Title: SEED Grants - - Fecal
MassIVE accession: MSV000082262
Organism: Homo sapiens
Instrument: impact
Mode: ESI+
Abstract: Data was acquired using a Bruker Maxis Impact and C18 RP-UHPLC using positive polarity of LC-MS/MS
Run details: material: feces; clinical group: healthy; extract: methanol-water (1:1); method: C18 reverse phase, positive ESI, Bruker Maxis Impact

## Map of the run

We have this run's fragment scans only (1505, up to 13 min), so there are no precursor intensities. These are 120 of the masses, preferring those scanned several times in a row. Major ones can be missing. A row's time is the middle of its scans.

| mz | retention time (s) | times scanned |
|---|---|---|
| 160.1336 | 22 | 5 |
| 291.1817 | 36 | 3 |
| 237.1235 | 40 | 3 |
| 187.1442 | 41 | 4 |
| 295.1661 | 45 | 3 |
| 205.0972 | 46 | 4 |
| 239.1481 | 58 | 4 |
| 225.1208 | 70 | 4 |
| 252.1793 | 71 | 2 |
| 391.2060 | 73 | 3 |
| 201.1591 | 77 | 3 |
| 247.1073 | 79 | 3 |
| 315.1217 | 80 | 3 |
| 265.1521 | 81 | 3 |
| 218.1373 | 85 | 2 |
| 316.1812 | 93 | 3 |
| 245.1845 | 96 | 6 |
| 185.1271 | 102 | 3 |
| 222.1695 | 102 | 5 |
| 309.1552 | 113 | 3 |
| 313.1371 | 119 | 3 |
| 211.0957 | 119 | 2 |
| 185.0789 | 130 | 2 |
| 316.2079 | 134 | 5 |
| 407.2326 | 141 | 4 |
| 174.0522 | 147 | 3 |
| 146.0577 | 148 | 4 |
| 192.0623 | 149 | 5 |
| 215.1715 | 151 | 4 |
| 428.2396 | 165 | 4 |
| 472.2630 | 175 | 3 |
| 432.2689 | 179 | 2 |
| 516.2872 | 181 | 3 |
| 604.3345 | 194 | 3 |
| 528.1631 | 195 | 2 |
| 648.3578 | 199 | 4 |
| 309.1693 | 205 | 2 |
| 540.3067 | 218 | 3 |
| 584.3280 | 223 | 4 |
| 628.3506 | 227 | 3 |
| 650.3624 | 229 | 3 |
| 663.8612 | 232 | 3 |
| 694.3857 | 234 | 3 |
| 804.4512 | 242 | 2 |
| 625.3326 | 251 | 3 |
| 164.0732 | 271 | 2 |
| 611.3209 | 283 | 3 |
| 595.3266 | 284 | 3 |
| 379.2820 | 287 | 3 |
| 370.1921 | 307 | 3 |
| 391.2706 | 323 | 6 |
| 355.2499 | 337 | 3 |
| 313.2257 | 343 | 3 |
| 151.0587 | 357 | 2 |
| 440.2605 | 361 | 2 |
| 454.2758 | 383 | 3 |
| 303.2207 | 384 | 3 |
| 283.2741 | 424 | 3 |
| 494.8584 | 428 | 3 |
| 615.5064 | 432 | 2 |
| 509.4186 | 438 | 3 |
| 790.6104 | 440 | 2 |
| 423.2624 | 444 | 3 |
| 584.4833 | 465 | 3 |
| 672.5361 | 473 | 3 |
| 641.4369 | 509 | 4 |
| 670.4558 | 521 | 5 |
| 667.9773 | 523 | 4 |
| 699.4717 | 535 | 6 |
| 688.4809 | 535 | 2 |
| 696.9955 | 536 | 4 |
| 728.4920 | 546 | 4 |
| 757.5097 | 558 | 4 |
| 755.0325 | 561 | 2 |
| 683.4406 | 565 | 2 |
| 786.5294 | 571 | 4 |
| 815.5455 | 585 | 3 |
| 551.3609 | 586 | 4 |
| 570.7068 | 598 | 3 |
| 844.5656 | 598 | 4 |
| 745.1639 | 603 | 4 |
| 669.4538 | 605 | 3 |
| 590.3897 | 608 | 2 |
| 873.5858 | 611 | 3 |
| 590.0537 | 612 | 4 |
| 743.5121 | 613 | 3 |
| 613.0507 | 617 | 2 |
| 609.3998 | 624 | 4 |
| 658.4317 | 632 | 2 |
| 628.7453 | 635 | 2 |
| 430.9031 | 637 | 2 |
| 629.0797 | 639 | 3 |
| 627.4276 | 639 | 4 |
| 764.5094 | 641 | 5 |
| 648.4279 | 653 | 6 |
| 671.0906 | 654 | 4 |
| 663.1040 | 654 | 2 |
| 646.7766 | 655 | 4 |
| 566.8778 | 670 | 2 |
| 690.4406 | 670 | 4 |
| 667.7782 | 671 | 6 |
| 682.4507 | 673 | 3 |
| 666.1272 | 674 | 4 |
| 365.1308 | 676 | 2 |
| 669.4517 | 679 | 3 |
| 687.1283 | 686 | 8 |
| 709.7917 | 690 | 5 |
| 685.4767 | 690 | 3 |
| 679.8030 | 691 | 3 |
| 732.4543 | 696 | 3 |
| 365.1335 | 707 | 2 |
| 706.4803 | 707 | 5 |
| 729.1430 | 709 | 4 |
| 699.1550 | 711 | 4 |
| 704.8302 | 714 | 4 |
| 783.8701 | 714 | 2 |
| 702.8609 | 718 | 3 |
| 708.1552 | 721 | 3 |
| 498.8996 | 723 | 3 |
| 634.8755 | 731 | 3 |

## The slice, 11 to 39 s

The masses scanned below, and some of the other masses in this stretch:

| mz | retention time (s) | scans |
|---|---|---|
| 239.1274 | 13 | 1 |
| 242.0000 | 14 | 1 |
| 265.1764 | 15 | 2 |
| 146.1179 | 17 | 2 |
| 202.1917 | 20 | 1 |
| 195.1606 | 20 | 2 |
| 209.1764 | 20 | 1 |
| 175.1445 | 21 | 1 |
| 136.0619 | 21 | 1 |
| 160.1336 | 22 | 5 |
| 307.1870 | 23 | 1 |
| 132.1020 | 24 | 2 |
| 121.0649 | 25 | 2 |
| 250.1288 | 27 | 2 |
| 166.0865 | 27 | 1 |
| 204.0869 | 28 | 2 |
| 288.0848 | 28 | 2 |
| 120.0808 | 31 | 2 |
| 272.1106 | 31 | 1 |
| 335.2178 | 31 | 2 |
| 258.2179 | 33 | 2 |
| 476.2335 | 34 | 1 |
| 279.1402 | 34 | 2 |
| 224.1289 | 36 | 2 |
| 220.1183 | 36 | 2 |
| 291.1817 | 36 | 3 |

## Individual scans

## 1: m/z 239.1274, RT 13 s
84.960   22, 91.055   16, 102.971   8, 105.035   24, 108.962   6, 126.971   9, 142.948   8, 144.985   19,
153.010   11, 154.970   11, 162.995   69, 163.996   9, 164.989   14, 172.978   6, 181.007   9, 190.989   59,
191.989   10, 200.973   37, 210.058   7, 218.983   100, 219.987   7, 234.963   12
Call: Ion formula C13H19O4+; adduct and structure open. This scan alone may not settle the call. Much of the strong signal is not assigned to this ion.

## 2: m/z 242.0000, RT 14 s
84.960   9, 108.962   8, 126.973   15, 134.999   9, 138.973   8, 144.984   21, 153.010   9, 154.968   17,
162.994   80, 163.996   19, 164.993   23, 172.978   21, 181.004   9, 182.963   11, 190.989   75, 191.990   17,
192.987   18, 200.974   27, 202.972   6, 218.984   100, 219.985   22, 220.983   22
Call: Reads as inorganic or metal-containing ion. Estimated probability 0.80.

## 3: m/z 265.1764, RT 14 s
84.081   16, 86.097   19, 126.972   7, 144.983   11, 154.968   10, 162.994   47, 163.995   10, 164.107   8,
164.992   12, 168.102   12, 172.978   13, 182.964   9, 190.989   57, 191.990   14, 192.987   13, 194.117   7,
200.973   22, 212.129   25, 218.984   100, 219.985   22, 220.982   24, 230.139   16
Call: Best ion formula, uncertain: C11H25N2O5+. Much of the strong signal is not assigned to this ion.

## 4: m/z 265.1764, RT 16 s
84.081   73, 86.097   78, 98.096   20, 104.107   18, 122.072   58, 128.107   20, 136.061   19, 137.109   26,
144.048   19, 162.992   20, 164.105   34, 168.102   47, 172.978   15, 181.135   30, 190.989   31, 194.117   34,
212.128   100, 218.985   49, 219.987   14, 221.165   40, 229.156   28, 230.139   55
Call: C11H25N2O5+; most likely C11H24N2O5 as [M+H]+. No structure assigned. Estimated probability 0.83.
Assigned peaks:
  84.081: C5H10N+
  86.097: C5H12N+
  98.096: C6H12N+
  104.107: C5H14NO+
  128.107: C7H14NO+
  136.061: C4H10NO4+
  137.109: C8H13N2+
  168.102: C9H14NO2+
  181.135: C10H17N2O+
  194.117: C11H16NO2+
  212.128: C11H18NO3+ (loss of 2 H2O + NH3)
  229.156: C11H21N2O3+ (loss of 2 H2O)
  230.139: C11H20NO4+ (loss of H2O + NH3)
Structure candidates for C11H24N2O5 [M+H]+, most likely first:
  NCCCCCNC(C=O)C(O)C(O)C(O)CO (in silico): 5%
  NCCCCCNCC(=O)C(O)C(O)C(O)CO (in silico): 4%
  NCCCCCNC1C(O)OC(CO)C(O)C1O (in silico): 3%
  something else: 88%

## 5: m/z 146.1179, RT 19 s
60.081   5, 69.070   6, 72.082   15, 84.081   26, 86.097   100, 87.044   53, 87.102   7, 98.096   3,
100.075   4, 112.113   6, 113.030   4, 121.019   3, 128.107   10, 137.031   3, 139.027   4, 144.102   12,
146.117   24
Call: Ion formula C7H16NO2+; adduct and structure open. Estimated probability 1.00.
Assigned peaks:
  60.081: C3H10N+ (loss of C4H6O2)
  69.070: C5H9+ (loss of C2H7NO2)
  72.082: C4H10N+ (loss of C3H6O2)
  84.081: C5H10N+ (loss of C2H6O2)
  86.097: C5H12N+ (loss of C2H4O2)
  87.044: C4H7O2+ (loss of C3H9N)
  100.075: C5H10NO+ (loss of C2H6O)
  128.107: C7H14NO+ (loss of H2O)
  146.117: C7H16NO2+ (precursor)

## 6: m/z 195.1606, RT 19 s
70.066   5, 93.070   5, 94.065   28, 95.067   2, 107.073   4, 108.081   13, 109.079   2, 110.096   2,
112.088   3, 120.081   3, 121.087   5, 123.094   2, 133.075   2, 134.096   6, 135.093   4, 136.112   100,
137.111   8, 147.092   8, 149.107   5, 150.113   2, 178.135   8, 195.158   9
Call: C10H19N4+; most likely C10H18N4 as [M+H]+. No structure assigned. Estimated probability 0.78.
Assigned peaks:
  70.066: C4H8N+
  93.070: C7H9+
  94.065: C6H8N+
  108.081: C7H10N+ (loss of C3H9N3)
  134.096: C9H12N+ (loss of CH7N3)
  136.112: C9H14N+ (loss of CH5N3)
  149.107: C9H13N2+ (loss of CH6N2)
  178.135: C10H16N3+ (loss of NH3)

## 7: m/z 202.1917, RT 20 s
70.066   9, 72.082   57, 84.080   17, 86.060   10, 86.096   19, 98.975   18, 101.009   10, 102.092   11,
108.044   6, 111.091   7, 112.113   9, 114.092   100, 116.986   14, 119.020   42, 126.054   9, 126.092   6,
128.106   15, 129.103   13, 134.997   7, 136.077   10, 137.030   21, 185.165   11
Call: C10H24N3O+; most likely C10H23N3O as [M+H]+. No structure assigned. Estimated probability 0.80.
Assigned peaks:
  70.066: C4H8N+
  72.082: C4H10N+
  84.080: C5H10N+
  86.060: C4H8NO+
  86.096: C5H12N+
  102.092: C5H12NO+
  111.091: C6H11N2+
  112.113: C7H14N+ (loss of C3H10N2O)
  114.092: C6H12NO+ (loss of C4H12N2)
  128.106: C7H14NO+ (loss of C3H10N2)
  129.103: C6H13N2O+ (loss of C4H11N)
  185.165: C10H21N2O+ (loss of NH3)
Structure candidates for C10H23N3O [M+H]+, most likely first:
  N-[4-(4-aminobutylamino)butyl]acetamide, CC(=O)NCCCCNCCCCN: 39%
  something else: 61%

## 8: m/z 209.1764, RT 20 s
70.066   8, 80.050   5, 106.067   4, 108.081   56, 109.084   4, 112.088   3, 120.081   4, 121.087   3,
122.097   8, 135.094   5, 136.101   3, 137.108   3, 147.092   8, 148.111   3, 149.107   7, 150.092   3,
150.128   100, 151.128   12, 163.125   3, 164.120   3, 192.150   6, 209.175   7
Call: C11H21N4+ fits the precursor's mass; [M+H]+ of C11H20N4. Structure not assigned.
Assigned peaks:
  70.066: C4H8N+
  80.050: C5H6N+
  108.081: C7H10N+
  122.097: C8H12N+ (loss of C3H9N3)
  149.107: C9H13N2+ (loss of C2H8N2)
  150.128: C10H16N+ (loss of CH5N3)
  192.150: C11H18N3+ (loss of NH3)
  209.175: C11H21N4+ (precursor)

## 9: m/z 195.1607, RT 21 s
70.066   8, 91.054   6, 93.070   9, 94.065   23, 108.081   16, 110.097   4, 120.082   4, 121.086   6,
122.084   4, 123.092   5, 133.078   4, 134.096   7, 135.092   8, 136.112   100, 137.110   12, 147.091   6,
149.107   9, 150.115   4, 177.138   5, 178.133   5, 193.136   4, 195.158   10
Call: C10H19N4+; most likely C10H18N4 as [M+H]+. No structure assigned. Estimated probability 0.78.
Assigned peaks:
  70.066: C4H8N+
  91.054: C7H7+
  93.070: C7H9+
  94.065: C6H8N+
  108.081: C7H10N+ (loss of C3H9N3)
  123.092: C7H11N2+ (loss of C3H8N2)
  134.096: C9H12N+ (loss of CH7N3)
  135.092: C8H11N2+ (loss of C2H8N2)
  136.112: C9H14N+ (loss of CH5N3)
  149.107: C9H13N2+ (loss of CH6N2)
  178.133: C10H16N3+ (loss of NH3)

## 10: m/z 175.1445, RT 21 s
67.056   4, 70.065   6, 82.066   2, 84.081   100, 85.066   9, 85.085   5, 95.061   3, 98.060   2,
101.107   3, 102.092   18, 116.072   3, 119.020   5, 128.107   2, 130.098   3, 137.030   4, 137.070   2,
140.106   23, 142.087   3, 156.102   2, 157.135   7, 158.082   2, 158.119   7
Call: C8H19N2O2+; most likely C8H18N2O2 as [M+H]+. No structure assigned. Estimated probability 0.82.
Assigned peaks:
  70.065: C4H8N+
  84.081: C5H10N+ (loss of C3H9NO2)
  85.066: C5H9O+ (loss of C3H10N2O)
  102.092: C5H12NO+ (loss of C3H7NO)
  140.106: C8H14NO+ (loss of H2O + NH3)
  157.135: C8H17N2O+ (loss of H2O)
  158.119: C8H16NO2+ (loss of NH3)

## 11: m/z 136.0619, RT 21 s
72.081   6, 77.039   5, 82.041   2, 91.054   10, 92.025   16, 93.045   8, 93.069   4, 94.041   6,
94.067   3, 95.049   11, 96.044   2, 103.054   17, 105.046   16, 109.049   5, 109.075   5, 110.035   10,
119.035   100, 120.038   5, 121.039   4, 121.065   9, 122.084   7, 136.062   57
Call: Ion formula C5H6N5+; adduct and structure open. Estimated probability 1.00. Class: Imidazopyrimidines.
Assigned peaks:
  92.025: C4H2N3+ (loss of CH4N2)
  94.041: C4H4N3+ (loss of CH2N2)
  109.049: C4H5N4+ (loss of HCN)
  119.035: C5H3N4+ (loss of NH3)
  136.062: C5H6N5+ (precursor)

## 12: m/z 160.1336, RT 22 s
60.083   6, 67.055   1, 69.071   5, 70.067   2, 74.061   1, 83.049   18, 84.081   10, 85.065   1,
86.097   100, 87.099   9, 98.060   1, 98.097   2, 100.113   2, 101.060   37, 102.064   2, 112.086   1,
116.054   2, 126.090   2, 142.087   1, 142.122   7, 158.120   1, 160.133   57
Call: Ion formula C8H18NO2+; adduct and structure open. Estimated probability 1.00.
Assigned peaks:
  69.071: C5H9+ (loss of C3H9NO2)
  83.049: C5H7O+
  84.081: C5H10N+ (loss of C3H8O2)
  86.097: C5H12N+ (loss of C3H6O2)
  101.060: C5H9O2+ (loss of C3H9N)
  142.122: C8H16NO+ (loss of H2O)
  160.133: C8H18NO2+ (precursor)

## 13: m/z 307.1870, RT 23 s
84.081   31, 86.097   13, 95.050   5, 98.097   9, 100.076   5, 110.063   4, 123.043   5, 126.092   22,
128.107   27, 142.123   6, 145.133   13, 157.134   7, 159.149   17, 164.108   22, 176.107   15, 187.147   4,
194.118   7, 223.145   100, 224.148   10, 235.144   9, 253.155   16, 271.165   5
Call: C13H27N2O6+; most likely C13H26N2O6 as [M+H]+. No structure assigned. Estimated probability 0.96. Class: Organooxygen compounds.
Assigned peaks:
  84.081: C5H10N+
  86.097: C5H12N+
  95.050: C6H7O+
  98.097: C6H12N+
  100.076: C5H10NO+
  123.043: C7H7O2+
  126.092: C7H12NO+
  128.107: C7H14NO+
  142.123: C8H16NO+
  145.133: C7H17N2O+
  157.134: C8H17N2O+
  159.149: C8H19N2O+
  164.108: C10H14NO+
  176.107: C11H14NO+
  194.118: C11H16NO2+
  223.145: C12H19N2O2+
  235.144: C13H19N2O2+
  253.155: C13H21N2O3+ (loss of 3 H2O)
  271.165: C13H23N2O4+ (loss of 2 H2O)
Structure candidates for C13H26N2O6 [M+H]+, most likely first:
  CC(=O)NCCCCCNCC(=O)C(O)C(O)C(O)CO (in silico): 18%
  CC(=O)NCCCCCNCC1(O)OC(CO)C(O)C1O (in silico): 3%
  something else: 79%

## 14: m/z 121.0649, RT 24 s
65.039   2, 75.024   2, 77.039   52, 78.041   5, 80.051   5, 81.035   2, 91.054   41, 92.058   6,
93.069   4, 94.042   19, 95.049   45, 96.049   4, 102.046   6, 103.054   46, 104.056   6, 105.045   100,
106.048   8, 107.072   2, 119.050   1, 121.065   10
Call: Ion formula C8H9O+; adduct and structure open. Estimated probability 1.00.
Assigned peaks:
  77.039: C6H5+ (loss of C2H4O)
  91.054: C7H7+ (loss of CH2O)
  93.069: C7H9+ (loss of CO)
  95.049: C6H7O+ (loss of C2H2)
  103.054: C8H7+ (loss of H2O)
  121.065: C8H9O+ (precursor)

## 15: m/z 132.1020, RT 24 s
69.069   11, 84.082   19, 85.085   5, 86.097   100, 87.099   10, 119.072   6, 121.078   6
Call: C6H14NO2+; most likely C6H13NO2 as [M+H]+. No structure assigned. Estimated probability 0.74. Class: Carboxylic acids and derivatives.
Assigned peaks:
  69.069: C5H9+ (loss of CH5NO2)
  84.082: C5H10N+ (loss of CH4O2)
  86.097: C5H12N+ (loss of CH2O2)
Structure candidates for C6H13NO2 [M+H]+, most likely first:
  Isoleucine, CCC(C)C(N)C(=O)O: 18%
  Leucine, CC(C)CC(N)C(=O)O: 8%
  Norleucine, CCCCC(N)C(=O)O: 5%
  something else: 69%

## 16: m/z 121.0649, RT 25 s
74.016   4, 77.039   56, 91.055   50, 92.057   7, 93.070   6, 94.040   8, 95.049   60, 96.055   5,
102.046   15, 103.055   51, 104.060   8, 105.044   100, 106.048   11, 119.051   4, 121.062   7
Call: Ion formula C8H9O+; adduct and structure open. Estimated probability 1.00.
Assigned peaks:
  77.039: C6H5+ (loss of C2H4O)
  91.055: C7H7+ (loss of CH2O)
  93.070: C7H9+ (loss of CO)
  95.049: C6H7O+ (loss of C2H2)
  103.055: C8H7+ (loss of H2O)

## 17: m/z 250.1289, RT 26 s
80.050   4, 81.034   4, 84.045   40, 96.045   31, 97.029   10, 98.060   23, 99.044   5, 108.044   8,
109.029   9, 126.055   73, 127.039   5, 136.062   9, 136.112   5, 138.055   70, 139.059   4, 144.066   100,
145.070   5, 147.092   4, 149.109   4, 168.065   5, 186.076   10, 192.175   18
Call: [M+H]+ of C10H19NO6; best candidate, uncertain: CCOC1OC(CO)C(O)C(O)C1NC(C)=O. Estimated probability 0.60. Class: Organooxygen compounds.
Assigned peaks:
  80.050: C5H6N+
  84.045: C4H6NO+
  96.045: C5H6NO+
  97.029: C5H5O2+
  98.060: C5H8NO+
  99.044: C5H7O2+
  108.044: C6H6NO+
  109.029: C6H5O2+
  126.055: C6H8NO2+
  127.039: C6H7O3+
  136.062: C4H10NO4+
  136.112: C9H14N+
  138.055: C7H8NO2+
  144.066: C6H10NO3+
  168.065: C8H10NO3+
  186.076: C8H12NO4+
Structure candidates for C10H19NO6 [M+H]+, most likely first:
  CCOC1OC(CO)C(O)C(O)C1NC(C)=O: 60%
  COC1OC(CO)C(O)C(OC)C1NC(C)=O: 5%
  something else: 35%

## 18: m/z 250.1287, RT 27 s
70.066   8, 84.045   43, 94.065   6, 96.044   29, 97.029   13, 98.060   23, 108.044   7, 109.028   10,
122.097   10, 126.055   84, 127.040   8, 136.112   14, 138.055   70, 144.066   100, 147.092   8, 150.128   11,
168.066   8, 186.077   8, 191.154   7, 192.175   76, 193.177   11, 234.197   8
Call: [M+H]+ of C10H19NO6; best candidate, uncertain: CCOC1OC(CO)C(O)C(O)C1NC(C)=O. Estimated probability 0.58. Class: Organooxygen compounds.
Assigned peaks:
  70.066: C4H8N+
  84.045: C4H6NO+
  94.065: C6H8N+
  96.044: C5H6NO+
  97.029: C5H5O2+
  98.060: C5H8NO+
  108.044: C6H6NO+
  109.028: C6H5O2+
  122.097: C8H12N+
  126.055: C6H8NO2+
  127.040: C6H7O3+
  136.112: C9H14N+
  138.055: C7H8NO2+
  144.066: C6H10NO3+
  168.066: C8H10NO3+
  186.077: C8H12NO4+
Structure candidates for C10H19NO6 [M+H]+, most likely first:
  CCOC1OC(CO)C(O)C(O)C1NC(C)=O: 58%
  COC1OC(CO)C(O)C(OC)C1NC(C)=O: 5%
  something else: 37%

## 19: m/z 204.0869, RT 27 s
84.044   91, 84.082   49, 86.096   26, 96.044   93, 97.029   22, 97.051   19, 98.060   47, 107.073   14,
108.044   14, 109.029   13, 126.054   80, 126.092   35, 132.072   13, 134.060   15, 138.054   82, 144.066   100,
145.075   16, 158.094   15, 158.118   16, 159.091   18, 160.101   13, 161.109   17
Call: Tentatively N-acetylglucosamine, CC(=O)NC1C(O)OC(CO)C(O)C1O or a related isomer (C8H15NO6, [M+H-H2O]+). Estimated probability 0.51.
Assigned peaks:
  84.044: C4H6NO+
  84.082: C5H10N+
  86.096: C5H12N+
  96.044: C5H6NO+
  97.029: C5H5O2+
  98.060: C5H8NO+
  108.044: C6H6NO+
  109.029: C6H5O2+
  126.054: C6H8NO2+ (loss of C2H6O3)
  126.092: C7H12NO+ (loss of CH2O4)
  138.054: C7H8NO2+
  144.066: C6H10NO3+ (loss of C2H4O2)
Structure candidates, most likely first:
  N-acetylglucosamine, CC(=O)NC1C(O)OC(CO)C(O)C1O as [M+H-H2O]+: 48%
  N-Acetyl-D-Mannosamine, CC(=O)NC(C=O)C(O)C(O)C(O)CO as [M+H-H2O]+: 5%
  CC(=O)NC1C2OCC(O2)C(O)C1O as [M+H]+: 4%
  something else: 43%

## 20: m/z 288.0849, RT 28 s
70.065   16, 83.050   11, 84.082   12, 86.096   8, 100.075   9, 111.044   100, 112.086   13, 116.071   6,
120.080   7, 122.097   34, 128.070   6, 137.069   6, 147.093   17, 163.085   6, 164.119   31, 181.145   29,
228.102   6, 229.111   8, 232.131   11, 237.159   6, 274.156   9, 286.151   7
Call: Comes out with scan 17, and the two masses fit one molecule, C10H19NO6, as [M+H]+ there and [M+K]+ here. [M+K]+ of C10H19NO6; best candidate, uncertain: CCOC1OC(CO)C(O)C(O)C1NC(C)=O. Estimated probability 0.56. Class: Organooxygen compounds. Another ion of the same compound would help confirm this.
Assigned peaks:
  70.065: C4H8N+
  83.050: C5H7O+
  84.082: C5H10N+
  86.096: C5H12N+
  100.075: C5H10NO+
  111.044: C6H7O2+
  116.071: C5H10NO2+
  120.080: C8H10N+
  122.097: C8H12N+
  128.070: C6H10NO2+

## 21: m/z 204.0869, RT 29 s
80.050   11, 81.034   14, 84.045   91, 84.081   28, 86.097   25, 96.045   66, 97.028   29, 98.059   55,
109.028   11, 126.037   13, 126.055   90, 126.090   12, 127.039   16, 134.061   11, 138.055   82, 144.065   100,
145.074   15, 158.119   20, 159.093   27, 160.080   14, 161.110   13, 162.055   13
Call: Ion formula C8H14NO5+; adduct and structure open. Estimated probability 1.00.
Assigned peaks:
  80.050: C5H6N+
  81.034: C5H5O+
  84.045: C4H6NO+
  84.081: C5H10N+
  86.097: C5H12N+
  96.045: C5H6NO+
  97.028: C5H5O2+
  98.059: C5H8NO+
  109.028: C6H5O2+
  126.055: C6H8NO2+ (loss of C2H6O3)
  127.039: C6H7O3+ (loss of C2H7NO2)
  138.055: C7H8NO2+
  144.065: C6H10NO3+ (loss of C2H4O2)

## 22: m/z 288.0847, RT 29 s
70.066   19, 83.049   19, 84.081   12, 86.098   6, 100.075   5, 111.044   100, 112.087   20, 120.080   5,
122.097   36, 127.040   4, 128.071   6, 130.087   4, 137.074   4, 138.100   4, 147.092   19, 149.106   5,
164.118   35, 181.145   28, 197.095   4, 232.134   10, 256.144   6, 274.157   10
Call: Comes out with scan 17, and together they fit one molecule, C10H19NO6, as [M+H]+ there and [M+K]+ here. That would make the ion C10H19KNO6+.
Assigned peaks:
  70.066: C4H8N+
  83.049: C5H7O+
  84.081: C5H10N+
  86.098: C5H12N+
  100.075: C5H10NO+
  111.044: C6H7O2+
  120.080: C8H10N+
  122.097: C8H12N+
  127.040: C6H7O3+
  128.071: C6H10NO2+

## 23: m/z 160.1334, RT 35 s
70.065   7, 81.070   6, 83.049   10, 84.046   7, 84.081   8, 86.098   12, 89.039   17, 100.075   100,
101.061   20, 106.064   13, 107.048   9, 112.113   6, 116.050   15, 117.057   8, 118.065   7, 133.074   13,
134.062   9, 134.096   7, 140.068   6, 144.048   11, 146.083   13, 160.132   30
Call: Ion formula C8H18NO2+; adduct and structure open. Estimated probability 0.98.
Assigned peaks:
  70.065: C4H8N+ (loss of C4H10O2)
  81.070: C6H9+
  83.049: C5H7O+
  84.046: C4H6NO+
  84.081: C5H10N+ (loss of C3H8O2)
  86.098: C5H12N+ (loss of C3H6O2)
  100.075: C5H10NO+ (loss of C3H8O)
  101.061: C5H9O2+ (loss of C3H9N)
  112.113: C7H14N+ (loss of CH4O2)
  160.132: C8H18NO2+ (precursor)

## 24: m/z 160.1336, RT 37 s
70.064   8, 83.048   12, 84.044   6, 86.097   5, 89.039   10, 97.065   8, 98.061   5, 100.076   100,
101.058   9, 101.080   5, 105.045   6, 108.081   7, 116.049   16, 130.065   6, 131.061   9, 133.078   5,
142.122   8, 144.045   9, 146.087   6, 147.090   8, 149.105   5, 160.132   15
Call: Ion formula C8H18NO2+; adduct and structure open. Estimated probability 0.98.
Assigned peaks:
  70.064: C4H8N+ (loss of C4H10O2)
  83.048: C5H7O+
  84.044: C4H6NO+
  86.097: C5H12N+ (loss of C3H6O2)
  97.065: C6H9O+
  98.061: C5H8NO+
  100.076: C5H10NO+ (loss of C3H8O)
  101.058: C5H9O2+ (loss of C3H9N)
  108.081: C7H10N+
  142.122: C8H16NO+ (loss of H2O)
  160.132: C8H18NO2+ (precursor)

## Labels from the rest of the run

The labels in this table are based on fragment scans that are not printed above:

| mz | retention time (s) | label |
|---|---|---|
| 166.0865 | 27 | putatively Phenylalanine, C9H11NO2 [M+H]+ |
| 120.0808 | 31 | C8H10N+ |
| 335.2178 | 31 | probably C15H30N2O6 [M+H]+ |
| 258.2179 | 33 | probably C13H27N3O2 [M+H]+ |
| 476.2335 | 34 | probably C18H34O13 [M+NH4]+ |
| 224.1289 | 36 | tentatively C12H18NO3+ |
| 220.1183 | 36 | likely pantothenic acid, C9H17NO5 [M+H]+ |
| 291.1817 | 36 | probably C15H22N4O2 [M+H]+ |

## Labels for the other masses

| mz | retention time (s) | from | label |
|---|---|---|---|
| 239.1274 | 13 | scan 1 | probably C13H19O4+ (the spectrum may be mixed) |
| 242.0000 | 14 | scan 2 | probably an inorganic or metal-containing ion |
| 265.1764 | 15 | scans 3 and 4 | probably C11H24N2O5 [M+H]+ |
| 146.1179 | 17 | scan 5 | C7H16NO2+ |
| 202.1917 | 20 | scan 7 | probably C10H23N3O [M+H]+ |
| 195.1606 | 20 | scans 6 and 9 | probably C10H18N4 [M+H]+ |
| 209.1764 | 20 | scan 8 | probably C11H20N4 [M+H]+ |
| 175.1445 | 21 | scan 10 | probably C8H18N2O2 [M+H]+ |
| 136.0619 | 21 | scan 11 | C5H6N5+ |
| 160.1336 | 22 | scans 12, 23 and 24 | C8H18NO2+ |
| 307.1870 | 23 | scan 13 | probably C13H26N2O6 [M+H]+ |
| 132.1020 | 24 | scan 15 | probably C6H13NO2 [M+H]+ |
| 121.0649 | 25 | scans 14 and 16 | C8H9O+ |
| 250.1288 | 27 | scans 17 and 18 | tentatively CCOC1OC(CO)C(O)C(O)C1NC(C)=O, C10H19NO6 [M+H]+ |
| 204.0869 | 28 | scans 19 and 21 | tentatively N-acetylglucosamine or an isomer, C8H15NO6 [M+H-H2O]+ |
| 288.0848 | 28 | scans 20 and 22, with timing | probably [M+K]+ of the molecule that gives 250.1288 (tentatively CCOC1OC(CO)C(O)C(O)C1NC(C)=O) |
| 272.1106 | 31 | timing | probably [M+Na]+ of the molecule that gives 250.1288 (tentatively CCOC1OC(CO)C(O)C(O)C1NC(C)=O) |
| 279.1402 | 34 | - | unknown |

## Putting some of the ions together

- At 27 s, 3 masses probably come from one molecule, tentatively CCOC1OC(CO)C(O)C(O)C1NC(C)=O (C10H19NO6): 250.1288 [M+H]+, 272.1106 [M+Na]+ and 288.0848 [M+K]+.